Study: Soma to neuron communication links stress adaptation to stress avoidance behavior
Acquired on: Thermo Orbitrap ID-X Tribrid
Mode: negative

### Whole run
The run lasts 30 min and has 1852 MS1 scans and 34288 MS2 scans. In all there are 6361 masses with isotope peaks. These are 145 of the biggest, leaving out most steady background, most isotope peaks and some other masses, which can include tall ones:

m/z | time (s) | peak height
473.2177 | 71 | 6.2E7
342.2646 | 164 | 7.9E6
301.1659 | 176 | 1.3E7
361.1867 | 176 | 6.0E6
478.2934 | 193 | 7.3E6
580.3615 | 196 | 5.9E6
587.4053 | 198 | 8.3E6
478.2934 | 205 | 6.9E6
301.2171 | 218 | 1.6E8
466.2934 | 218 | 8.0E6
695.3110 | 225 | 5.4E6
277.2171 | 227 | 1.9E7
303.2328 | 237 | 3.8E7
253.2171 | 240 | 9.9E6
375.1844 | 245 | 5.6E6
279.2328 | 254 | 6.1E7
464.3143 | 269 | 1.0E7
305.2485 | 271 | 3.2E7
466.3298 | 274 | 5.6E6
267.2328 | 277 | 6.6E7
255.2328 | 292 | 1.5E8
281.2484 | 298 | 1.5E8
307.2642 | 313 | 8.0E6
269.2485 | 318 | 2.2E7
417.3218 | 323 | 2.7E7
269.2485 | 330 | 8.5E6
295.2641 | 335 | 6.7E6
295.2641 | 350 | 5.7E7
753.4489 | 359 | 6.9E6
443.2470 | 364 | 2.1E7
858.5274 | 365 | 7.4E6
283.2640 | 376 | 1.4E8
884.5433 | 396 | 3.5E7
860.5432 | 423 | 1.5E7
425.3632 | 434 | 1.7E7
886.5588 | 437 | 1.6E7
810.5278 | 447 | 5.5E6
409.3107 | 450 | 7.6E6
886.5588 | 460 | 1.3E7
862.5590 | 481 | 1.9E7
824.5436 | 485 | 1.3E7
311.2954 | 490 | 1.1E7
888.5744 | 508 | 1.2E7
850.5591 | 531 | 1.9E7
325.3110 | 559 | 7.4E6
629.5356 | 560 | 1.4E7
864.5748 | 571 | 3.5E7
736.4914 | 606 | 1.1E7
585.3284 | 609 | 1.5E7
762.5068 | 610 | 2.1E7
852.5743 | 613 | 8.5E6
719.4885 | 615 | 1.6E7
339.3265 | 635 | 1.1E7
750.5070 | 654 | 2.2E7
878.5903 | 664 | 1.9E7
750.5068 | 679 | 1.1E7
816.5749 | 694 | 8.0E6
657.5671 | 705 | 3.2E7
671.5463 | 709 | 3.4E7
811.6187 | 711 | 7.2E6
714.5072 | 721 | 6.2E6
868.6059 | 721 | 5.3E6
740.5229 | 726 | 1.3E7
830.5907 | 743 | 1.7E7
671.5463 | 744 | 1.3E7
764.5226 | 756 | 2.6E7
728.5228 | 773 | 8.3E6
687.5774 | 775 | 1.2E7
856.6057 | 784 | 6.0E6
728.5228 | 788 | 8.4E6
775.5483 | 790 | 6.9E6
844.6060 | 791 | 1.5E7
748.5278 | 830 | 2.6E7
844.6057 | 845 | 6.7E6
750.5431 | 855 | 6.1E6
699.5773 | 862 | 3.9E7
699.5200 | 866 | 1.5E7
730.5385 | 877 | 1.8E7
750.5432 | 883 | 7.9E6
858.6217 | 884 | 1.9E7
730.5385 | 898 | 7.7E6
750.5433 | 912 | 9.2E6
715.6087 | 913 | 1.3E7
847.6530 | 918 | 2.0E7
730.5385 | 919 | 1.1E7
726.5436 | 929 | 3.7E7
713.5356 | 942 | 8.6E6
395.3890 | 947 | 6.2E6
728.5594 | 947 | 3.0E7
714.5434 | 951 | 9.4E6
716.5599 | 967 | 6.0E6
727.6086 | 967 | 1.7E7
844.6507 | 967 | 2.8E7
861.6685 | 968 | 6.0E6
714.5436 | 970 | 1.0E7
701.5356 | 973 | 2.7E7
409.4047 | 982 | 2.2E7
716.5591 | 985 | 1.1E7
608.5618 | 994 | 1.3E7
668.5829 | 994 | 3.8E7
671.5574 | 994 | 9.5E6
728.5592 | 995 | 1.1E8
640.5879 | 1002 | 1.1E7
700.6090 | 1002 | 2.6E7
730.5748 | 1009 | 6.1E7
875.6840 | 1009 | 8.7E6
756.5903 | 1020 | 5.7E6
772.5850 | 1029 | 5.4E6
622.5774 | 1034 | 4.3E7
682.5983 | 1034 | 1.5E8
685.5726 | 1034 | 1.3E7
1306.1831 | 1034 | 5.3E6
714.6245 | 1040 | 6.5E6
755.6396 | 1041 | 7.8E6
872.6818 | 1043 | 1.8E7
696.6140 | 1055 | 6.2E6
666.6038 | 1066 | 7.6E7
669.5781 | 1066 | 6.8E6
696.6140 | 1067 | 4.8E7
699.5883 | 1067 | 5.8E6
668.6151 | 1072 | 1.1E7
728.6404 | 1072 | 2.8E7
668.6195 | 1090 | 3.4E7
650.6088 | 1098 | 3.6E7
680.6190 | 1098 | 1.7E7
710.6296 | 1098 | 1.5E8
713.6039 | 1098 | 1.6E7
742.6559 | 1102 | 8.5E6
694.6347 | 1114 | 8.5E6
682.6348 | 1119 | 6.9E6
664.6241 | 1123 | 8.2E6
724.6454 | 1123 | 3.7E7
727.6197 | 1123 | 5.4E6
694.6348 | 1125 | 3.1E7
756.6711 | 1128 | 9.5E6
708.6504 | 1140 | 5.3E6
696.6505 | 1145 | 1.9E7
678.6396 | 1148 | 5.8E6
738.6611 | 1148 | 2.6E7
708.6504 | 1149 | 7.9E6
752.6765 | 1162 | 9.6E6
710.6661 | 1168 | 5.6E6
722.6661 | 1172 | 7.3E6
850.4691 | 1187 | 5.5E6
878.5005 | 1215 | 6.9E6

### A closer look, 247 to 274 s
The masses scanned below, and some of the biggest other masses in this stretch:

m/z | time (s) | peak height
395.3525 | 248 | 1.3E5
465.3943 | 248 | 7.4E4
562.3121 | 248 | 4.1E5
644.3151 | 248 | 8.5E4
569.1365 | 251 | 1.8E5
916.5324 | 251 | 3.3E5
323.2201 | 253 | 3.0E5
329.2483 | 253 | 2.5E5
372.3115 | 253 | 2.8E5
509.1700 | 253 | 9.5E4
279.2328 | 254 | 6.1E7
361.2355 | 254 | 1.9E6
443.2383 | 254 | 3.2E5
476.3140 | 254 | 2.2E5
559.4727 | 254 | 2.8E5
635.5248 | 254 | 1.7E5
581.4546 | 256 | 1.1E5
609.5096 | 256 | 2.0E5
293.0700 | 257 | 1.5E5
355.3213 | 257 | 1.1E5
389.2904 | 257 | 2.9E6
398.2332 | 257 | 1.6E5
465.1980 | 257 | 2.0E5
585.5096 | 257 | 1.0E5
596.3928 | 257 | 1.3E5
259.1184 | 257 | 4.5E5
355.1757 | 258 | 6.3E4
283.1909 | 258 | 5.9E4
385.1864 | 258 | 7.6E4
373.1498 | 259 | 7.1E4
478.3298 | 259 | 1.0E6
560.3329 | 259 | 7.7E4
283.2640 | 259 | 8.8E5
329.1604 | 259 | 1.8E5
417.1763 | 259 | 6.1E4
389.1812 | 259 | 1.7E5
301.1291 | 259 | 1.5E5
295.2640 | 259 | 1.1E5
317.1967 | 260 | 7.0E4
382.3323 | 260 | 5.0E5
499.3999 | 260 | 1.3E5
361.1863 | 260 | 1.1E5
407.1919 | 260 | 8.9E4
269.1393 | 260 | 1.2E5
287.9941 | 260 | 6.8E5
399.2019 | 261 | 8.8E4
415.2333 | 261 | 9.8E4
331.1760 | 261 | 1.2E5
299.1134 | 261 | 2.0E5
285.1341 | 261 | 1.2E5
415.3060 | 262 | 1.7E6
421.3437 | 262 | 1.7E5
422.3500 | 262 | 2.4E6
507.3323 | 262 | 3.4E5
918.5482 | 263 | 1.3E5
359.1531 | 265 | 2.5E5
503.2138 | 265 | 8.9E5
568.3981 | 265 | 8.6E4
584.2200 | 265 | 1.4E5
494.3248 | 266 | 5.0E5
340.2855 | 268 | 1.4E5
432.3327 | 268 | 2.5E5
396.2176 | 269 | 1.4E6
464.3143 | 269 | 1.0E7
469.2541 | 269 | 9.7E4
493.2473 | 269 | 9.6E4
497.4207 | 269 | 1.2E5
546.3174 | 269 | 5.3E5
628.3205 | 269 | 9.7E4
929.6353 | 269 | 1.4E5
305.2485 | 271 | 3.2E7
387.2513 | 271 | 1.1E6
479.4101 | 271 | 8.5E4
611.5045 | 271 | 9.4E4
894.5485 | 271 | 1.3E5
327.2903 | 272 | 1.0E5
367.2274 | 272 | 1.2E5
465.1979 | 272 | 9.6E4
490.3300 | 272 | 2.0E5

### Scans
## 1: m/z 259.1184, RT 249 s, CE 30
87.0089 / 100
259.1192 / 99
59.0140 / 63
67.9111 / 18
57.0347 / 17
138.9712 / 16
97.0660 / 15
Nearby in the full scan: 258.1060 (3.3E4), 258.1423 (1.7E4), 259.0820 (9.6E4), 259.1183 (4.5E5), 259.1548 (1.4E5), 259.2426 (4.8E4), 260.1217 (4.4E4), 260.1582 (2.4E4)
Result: Composition C12H19O6-; not identified further. Estimated probability 0.99.
Annotated peaks: 57.0347 = C3H5O- | 59.0140 = C2H3O2- | 87.0089 = C3H3O3- | 97.0660 = C6H9O- | 259.1192 = C12H19O6- precursor

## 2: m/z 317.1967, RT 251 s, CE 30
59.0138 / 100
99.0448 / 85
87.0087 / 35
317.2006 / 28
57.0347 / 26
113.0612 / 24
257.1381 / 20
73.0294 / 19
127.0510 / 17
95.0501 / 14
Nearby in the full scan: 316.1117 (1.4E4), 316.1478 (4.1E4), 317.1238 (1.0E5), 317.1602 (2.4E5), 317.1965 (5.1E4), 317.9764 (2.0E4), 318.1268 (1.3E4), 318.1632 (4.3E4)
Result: Composition C16H29O6-; not identified further. Estimated probability 0.98.
Annotated peaks: 57.0347 = C3H5O- | 59.0138 = C2H3O2- | 73.0294 = C3H5O2- | 87.0087 = C3H3O3- | 95.0501 = C6H7O- | 99.0448 = C5H7O2- | 113.0612 = C6H9O2- | 317.2006 = C16H29O6- precursor

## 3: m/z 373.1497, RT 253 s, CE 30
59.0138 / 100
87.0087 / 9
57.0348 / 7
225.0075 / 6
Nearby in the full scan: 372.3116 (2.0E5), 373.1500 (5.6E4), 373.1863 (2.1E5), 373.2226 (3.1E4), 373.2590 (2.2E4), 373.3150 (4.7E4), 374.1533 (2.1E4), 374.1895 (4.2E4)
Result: Composition C17H25O9-; not identified further. A better scan would help confirm this. Estimated probability 0.94. The spectrum may be mixed.
Annotated peaks: 57.0348 = C3H5O- | 59.0138 = C2H3O2- | 87.0087 = C3H3O3-

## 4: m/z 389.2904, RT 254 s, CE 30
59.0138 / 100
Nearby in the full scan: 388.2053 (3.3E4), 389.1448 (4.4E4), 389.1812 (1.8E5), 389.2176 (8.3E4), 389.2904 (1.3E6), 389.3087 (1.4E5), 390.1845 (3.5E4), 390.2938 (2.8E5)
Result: Composition C21H41O6-; not identified further. A better scan would help confirm this. Estimated probability 0.97.
Annotated peaks: 59.0138 = C2H3O2-

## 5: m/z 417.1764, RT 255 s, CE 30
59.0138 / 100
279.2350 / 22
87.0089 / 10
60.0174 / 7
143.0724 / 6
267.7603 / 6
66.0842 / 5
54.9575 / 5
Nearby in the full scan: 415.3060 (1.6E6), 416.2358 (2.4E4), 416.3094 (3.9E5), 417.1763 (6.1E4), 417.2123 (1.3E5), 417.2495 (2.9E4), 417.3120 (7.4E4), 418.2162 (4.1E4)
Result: Ion formula probably C19H29O10-. A better scan would help confirm this. Estimated probability 0.89. The spectrum may be mixed.
Annotated peaks: 59.0138 = C2H3O2- | 87.0089 = C3H3O3-

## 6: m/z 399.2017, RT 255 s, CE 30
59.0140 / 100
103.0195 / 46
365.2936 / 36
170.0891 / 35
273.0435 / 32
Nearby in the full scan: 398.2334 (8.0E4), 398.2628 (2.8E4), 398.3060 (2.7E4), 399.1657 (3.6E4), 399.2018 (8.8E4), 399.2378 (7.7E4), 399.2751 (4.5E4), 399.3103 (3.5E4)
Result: Ion formula probably C20H31O8-. Estimated probability 0.79. The spectrum may be mixed.
Annotated peaks: 59.0140 = C2H3O2-

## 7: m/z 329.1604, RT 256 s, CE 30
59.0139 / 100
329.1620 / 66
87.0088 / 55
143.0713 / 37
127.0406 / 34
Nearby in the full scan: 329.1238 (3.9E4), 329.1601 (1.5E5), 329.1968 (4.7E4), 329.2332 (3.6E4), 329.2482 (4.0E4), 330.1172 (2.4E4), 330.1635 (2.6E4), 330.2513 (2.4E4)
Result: Ion formula probably C16H25O7-. A better scan would help confirm this. Estimated probability 0.88. The spectrum may be mixed.
Annotated peaks: 59.0139 = C2H3O2- | 87.0088 = C3H3O3- | 127.0406 = C6H7O3- | 143.0713 = C7H11O3- | 329.1620 = C16H25O7- precursor

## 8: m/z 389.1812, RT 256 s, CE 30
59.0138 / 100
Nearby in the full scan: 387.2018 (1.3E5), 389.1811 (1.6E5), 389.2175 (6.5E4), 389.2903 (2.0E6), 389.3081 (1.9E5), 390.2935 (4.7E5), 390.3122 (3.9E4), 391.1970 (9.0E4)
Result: Ion formula probably C18H29O9-. Estimated probability 0.67. The spectrum may be mixed.
Annotated peaks: 59.0138 = C2H3O2-

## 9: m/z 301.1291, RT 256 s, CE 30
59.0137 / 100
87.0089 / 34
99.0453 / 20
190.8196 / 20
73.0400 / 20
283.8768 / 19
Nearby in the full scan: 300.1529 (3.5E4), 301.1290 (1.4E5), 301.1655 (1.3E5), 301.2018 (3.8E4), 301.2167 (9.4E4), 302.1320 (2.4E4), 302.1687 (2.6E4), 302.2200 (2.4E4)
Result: Ion formula probably C14H21O7-. Estimated probability 0.87. The spectrum may be mixed.
Annotated peaks: 59.0137 = C2H3O2- | 87.0089 = C3H3O3- | 99.0453 = C5H7O2-

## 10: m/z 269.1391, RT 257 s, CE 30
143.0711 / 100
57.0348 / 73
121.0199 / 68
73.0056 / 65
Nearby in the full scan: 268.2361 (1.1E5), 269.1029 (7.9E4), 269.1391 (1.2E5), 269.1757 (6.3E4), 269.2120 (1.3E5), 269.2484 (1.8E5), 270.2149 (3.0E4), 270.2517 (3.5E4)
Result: Composition C14H21O5-; not identified further. Estimated probability 0.91.
Annotated peaks: 57.0348 = C3H5O- | 143.0711 = C7H11O3-

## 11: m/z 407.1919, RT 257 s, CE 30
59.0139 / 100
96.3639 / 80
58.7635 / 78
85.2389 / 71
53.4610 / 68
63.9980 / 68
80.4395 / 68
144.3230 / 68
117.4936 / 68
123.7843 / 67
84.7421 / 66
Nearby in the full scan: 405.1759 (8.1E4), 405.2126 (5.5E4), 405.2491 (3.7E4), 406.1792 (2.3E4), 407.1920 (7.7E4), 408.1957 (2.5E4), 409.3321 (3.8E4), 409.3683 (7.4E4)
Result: Ion formula probably C18H31O10-. A better scan would help confirm this. Much of the strong signal is not assigned to this ion.

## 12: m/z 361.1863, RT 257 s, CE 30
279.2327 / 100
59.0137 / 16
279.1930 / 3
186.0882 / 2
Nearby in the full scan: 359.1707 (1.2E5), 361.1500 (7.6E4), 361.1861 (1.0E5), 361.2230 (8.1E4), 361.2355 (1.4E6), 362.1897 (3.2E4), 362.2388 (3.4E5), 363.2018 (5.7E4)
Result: Composition C17H29O8-; not identified further. A better scan would help confirm this. Much of the strong signal is not assigned to this ion. The spectrum may be mixed.

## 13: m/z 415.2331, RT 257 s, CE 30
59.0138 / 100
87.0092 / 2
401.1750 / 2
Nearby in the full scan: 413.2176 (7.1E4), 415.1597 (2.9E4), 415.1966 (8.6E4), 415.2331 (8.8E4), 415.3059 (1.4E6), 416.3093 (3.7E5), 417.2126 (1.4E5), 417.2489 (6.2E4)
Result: Composition C21H35O8-; not identified further. Estimated probability 0.96.
Candidates for C20H34O6 [M+HCOO]-, with the chance of each: Platenolide II, CCC1CC(C)C(O)C=CC=CCC(C)OC(=O)CC(O)C(OC)C1O, p=17% | none of these, p=83%
Annotated peaks: 59.0138 = C2H3O2-

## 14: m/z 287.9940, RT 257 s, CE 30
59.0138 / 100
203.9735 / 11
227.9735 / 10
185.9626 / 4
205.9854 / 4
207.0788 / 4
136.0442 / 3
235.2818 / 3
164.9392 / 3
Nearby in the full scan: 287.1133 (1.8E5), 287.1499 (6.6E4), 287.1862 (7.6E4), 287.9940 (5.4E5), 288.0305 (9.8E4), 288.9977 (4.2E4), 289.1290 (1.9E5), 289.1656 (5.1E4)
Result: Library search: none. Ranked ion formulas (unconfirmed): C8H8N3O5P2-, score 0.74; C6H11NO8PS-, score 0.23. If right, neutral C8H9N3O5P2, [M-H]-. If C8H8N3O5P2-: peaks explained: 227.9735 C6H4N3O3P2-, 203.9735 C4H4N3O3P2-, 59.0138 C2H3O2-. Neutral losses: C2H4O2 to 227.9735.

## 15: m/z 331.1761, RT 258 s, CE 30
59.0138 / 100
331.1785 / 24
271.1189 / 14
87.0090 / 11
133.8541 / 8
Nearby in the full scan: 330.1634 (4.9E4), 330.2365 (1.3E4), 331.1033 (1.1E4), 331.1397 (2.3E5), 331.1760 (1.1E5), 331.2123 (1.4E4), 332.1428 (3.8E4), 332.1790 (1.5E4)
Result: Composition C16H27O7-; not identified further. Estimated probability 0.98.
Annotated peaks: 59.0138 = C2H3O2- | 87.0090 = C3H3O3- | 271.1189 = C13H19O6- | 331.1785 = C16H27O7- precursor

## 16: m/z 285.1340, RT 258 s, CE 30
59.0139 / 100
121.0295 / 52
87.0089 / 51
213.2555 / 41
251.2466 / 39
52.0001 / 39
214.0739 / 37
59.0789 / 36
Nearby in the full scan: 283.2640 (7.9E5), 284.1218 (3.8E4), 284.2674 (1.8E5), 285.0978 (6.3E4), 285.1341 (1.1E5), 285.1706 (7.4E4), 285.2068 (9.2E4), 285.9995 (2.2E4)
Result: Ion formula probably C14H21O6-. Estimated probability 0.73. The spectrum may be mixed.
Annotated peaks: 59.0139 = C2H3O2- | 87.0089 = C3H3O3- | 121.0295 = C7H5O2-

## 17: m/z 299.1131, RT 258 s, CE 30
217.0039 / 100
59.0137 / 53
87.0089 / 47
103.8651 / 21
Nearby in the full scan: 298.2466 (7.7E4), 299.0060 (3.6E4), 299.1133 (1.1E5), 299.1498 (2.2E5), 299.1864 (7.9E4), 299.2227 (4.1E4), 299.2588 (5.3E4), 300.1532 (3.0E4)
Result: Ion formula probably C14H19O7-. The spectrum may be mixed.

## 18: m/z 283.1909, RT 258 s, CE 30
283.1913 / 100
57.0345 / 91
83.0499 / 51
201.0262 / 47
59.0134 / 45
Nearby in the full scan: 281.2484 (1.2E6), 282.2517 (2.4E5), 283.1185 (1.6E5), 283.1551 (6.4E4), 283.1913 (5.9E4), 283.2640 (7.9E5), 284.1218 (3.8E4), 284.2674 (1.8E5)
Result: Ion formula probably C16H27O4-. Estimated probability 0.73. The spectrum may be mixed.
Annotated peaks: 57.0345 = C3H5O- | 59.0134 = C2H3O2- | 83.0499 = C5H7O- | 283.1913 = C16H27O4- precursor

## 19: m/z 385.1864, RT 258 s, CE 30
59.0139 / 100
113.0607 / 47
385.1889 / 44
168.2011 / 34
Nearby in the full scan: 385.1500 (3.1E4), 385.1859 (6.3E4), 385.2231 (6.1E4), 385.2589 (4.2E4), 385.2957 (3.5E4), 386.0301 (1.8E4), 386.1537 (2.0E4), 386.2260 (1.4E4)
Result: Ion formula probably C19H29O8-. Estimated probability 0.83. The spectrum may be mixed.
Annotated peaks: 59.0139 = C2H3O2- | 113.0607 = C6H9O2- | 385.1889 = C19H29O8- precursor

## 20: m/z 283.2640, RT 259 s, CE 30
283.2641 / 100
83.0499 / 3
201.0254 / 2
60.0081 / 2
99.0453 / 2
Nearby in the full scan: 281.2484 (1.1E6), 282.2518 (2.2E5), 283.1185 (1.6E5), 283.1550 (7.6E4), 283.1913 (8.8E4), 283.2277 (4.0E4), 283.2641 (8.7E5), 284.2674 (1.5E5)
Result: Composition C18H35O2-; not identified further. Estimated probability 0.90.
Annotated peaks: 83.0499 = C5H7O- | 99.0453 = C5H7O2- | 283.2641 = C18H35O2- precursor

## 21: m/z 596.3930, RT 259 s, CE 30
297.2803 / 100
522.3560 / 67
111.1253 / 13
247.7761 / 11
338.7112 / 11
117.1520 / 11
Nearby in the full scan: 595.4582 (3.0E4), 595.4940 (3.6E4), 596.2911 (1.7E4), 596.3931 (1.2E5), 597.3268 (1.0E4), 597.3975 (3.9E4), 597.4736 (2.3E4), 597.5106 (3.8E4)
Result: Ion formula probably C29H59NO9P-. Estimated probability 0.65.
Annotated peaks: 297.2803 = C19H37O2- | 522.3560 = C26H53NO7P-

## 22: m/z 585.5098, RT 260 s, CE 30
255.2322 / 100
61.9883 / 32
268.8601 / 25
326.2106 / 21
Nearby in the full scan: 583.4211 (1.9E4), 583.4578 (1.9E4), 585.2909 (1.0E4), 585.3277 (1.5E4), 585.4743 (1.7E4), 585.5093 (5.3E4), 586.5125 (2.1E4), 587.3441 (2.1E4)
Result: Ion formula probably C35H69O6-. Estimated probability 0.63.
Annotated peaks: 255.2322 = C16H31O2-

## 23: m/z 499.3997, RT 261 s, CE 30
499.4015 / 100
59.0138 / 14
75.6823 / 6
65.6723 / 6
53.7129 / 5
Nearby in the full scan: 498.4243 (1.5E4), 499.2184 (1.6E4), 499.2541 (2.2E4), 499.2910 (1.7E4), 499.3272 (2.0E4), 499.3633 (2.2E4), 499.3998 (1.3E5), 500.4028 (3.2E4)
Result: Ion formula probably C29H55O6-. Another ion of the same compound would help confirm this.

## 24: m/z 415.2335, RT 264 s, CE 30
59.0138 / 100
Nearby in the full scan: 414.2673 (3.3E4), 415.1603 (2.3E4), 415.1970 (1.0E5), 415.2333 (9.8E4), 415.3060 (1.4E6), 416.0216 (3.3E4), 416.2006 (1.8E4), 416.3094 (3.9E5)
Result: Ion formula probably C21H35O8-. Estimated probability 0.64. The spectrum may be mixed.
Annotated peaks: 59.0138 = C2H3O2-

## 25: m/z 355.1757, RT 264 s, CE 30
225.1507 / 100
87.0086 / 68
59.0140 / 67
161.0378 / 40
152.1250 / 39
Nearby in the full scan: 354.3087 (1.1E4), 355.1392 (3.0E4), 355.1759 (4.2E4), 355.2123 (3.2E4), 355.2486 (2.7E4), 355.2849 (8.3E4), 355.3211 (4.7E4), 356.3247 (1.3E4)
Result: Ion formula probably C18H27O7-. The spectrum may be mixed.

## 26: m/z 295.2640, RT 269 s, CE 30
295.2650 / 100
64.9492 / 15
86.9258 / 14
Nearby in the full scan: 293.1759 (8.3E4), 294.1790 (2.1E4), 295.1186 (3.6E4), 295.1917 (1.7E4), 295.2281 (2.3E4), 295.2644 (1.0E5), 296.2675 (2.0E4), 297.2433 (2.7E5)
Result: Ion formula probably C19H35O2-. Another ion of the same compound would help confirm this.

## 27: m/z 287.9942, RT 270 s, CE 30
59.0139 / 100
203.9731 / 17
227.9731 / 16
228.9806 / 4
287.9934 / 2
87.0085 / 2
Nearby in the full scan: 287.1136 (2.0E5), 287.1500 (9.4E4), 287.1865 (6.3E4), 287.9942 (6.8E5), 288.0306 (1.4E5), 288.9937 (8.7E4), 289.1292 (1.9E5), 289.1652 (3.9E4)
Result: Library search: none. Ranked ion formulas (unconfirmed): C10H8Cl2N3O3-, score 0.48; C8H8N3O5P2-, score 0.25. Neutral losses: C2H4O2 to 227.9731.

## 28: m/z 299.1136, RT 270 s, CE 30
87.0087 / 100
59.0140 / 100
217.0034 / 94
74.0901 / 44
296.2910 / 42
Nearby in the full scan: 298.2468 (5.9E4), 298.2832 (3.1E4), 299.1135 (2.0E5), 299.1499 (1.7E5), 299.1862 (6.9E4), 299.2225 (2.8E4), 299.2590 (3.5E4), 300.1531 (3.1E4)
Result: Ion formula probably C14H19O7-. A better scan would help confirm this. Estimated probability 0.88. The spectrum may be mixed.
Annotated peaks: 59.0140 = C2H3O2- | 87.0087 = C3H3O3-

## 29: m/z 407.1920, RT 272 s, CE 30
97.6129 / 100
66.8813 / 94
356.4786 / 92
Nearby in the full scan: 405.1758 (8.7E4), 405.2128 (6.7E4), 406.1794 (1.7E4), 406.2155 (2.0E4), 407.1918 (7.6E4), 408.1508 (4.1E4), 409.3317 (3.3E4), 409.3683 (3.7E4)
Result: Ion formula probably C18H31O10-. A better scan would help confirm this. Much of the strong signal is not assigned to this ion.

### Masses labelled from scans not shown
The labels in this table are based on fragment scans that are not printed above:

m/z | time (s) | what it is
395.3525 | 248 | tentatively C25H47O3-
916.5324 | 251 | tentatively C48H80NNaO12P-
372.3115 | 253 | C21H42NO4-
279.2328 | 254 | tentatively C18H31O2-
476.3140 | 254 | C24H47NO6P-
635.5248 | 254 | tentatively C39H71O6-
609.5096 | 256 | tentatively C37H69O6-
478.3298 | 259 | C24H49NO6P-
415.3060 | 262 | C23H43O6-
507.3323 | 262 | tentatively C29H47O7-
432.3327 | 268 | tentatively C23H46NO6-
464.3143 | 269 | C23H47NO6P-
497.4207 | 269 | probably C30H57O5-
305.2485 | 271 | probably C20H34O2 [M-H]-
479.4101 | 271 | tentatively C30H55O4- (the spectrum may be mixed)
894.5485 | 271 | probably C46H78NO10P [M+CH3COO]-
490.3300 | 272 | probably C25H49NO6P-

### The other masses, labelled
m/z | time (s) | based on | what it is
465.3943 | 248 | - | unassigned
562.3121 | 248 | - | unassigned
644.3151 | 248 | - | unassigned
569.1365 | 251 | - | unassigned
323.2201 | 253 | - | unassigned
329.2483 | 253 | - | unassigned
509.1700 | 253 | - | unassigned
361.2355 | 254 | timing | probably [M-H+CH3COONa]- of the molecule that gives 279.2328 (tentatively C18H32O2)
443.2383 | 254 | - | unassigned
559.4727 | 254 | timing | probably [2M-H]- of the molecule that gives 279.2328 (tentatively C18H32O2)
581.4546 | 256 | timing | probably [2M+Na-2H]- of the molecule that gives 279.2328 (tentatively C18H32O2)
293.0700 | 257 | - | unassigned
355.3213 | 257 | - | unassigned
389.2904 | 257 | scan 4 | probably C21H41O6-
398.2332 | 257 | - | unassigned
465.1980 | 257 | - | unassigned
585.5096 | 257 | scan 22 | tentatively C35H69O6-
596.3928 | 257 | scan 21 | tentatively C29H59NO9P-
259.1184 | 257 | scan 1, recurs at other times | C12H19O6- (perhaps background, or a peak's tail)
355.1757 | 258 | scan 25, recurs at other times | tentatively C18H27O7- (the spectrum may be mixed) (perhaps background, or a peak's tail)
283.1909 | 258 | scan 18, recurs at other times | tentatively C16H27O4- (the spectrum may be mixed) (perhaps background, or a peak's tail)
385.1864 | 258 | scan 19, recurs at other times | tentatively C19H29O8- (the spectrum may be mixed) (perhaps background, or a peak's tail)
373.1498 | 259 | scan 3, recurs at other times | probably C17H25O9- (the spectrum may be mixed) (perhaps background, or a peak's tail)
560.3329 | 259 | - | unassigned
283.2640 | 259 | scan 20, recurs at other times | C18H35O2- (perhaps background, or a peak's tail)
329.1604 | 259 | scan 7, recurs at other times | tentatively C16H25O7- (the spectrum may be mixed) (perhaps background, or a peak's tail)
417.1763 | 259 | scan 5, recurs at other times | tentatively C19H29O10- (the spectrum may be mixed) (perhaps background, or a peak's tail)
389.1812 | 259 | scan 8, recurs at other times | tentatively C18H29O9- (the spectrum may be mixed) (perhaps background, or a peak's tail)
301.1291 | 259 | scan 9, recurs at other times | tentatively C14H21O7- (the spectrum may be mixed) (perhaps background, or a peak's tail)
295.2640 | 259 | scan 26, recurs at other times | tentatively C19H35O2- (perhaps background, or a peak's tail)
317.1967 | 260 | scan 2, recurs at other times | C16H29O6- (perhaps background, or a peak's tail)
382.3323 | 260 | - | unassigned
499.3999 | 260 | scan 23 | tentatively C29H55O6-
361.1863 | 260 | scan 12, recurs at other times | probably C17H29O8- (the spectrum may be mixed) (perhaps background, or a peak's tail)
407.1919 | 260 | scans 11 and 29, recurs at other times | tentatively C18H31O10- (the spectrum may be mixed) (perhaps background, or a peak's tail)
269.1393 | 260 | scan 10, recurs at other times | C14H21O5- (perhaps background, or a peak's tail)
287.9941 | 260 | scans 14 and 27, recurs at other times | unassigned (perhaps background, or a peak's tail)
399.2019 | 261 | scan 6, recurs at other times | tentatively C20H31O8- (the spectrum may be mixed) (perhaps background, or a peak's tail)
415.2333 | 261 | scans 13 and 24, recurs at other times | C21H35O8- (perhaps background, or a peak's tail)
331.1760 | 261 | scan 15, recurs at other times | C16H27O7- (perhaps background, or a peak's tail)
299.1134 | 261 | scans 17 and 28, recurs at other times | tentatively C14H19O7- (the spectrum may be mixed) (perhaps background, or a peak's tail)
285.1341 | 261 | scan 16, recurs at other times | tentatively C14H21O6- (the spectrum may be mixed) (perhaps background, or a peak's tail)
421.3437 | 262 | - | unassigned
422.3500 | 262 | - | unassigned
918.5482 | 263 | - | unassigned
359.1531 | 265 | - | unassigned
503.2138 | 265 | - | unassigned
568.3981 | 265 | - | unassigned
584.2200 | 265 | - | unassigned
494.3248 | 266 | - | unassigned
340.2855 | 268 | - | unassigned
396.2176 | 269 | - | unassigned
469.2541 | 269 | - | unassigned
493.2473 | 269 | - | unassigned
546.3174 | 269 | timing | probably [M-H+CH3COONa]- of the molecule that gives 464.3143 (C23H48NO6P)
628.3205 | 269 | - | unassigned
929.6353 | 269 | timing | probably [2M-H]- of the molecule that gives 464.3143 (C23H48NO6P)
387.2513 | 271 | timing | probably [M-H+CH3COONa]- of the molecule that gives 305.2485 (C20H34O2)
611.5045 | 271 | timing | probably [2M-H]- of the molecule that gives 305.2485 (C20H34O2)
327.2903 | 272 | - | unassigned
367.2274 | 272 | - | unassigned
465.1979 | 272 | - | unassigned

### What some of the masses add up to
- At 254 s, 4 masses probably come from one molecule, C18H32O2: 279.2328 [M-H]-, 361.2355 [M-H+CH3COONa]-, 559.4727 [2M-H]- and 581.4546 [2M+Na-2H]-.
- At 269 s, 3 masses probably come from one molecule, C23H48NO6P: 464.3143 [M-H]-, 546.3174 [M-H+CH3COONa]- and 929.6353 [2M-H]-.
- At 271 s, 3 masses probably come from one molecule, C20H34O2: 305.2485 [M-H]-, 387.2513 [M-H+CH3COONa]- and 611.5045 [2M-H]-.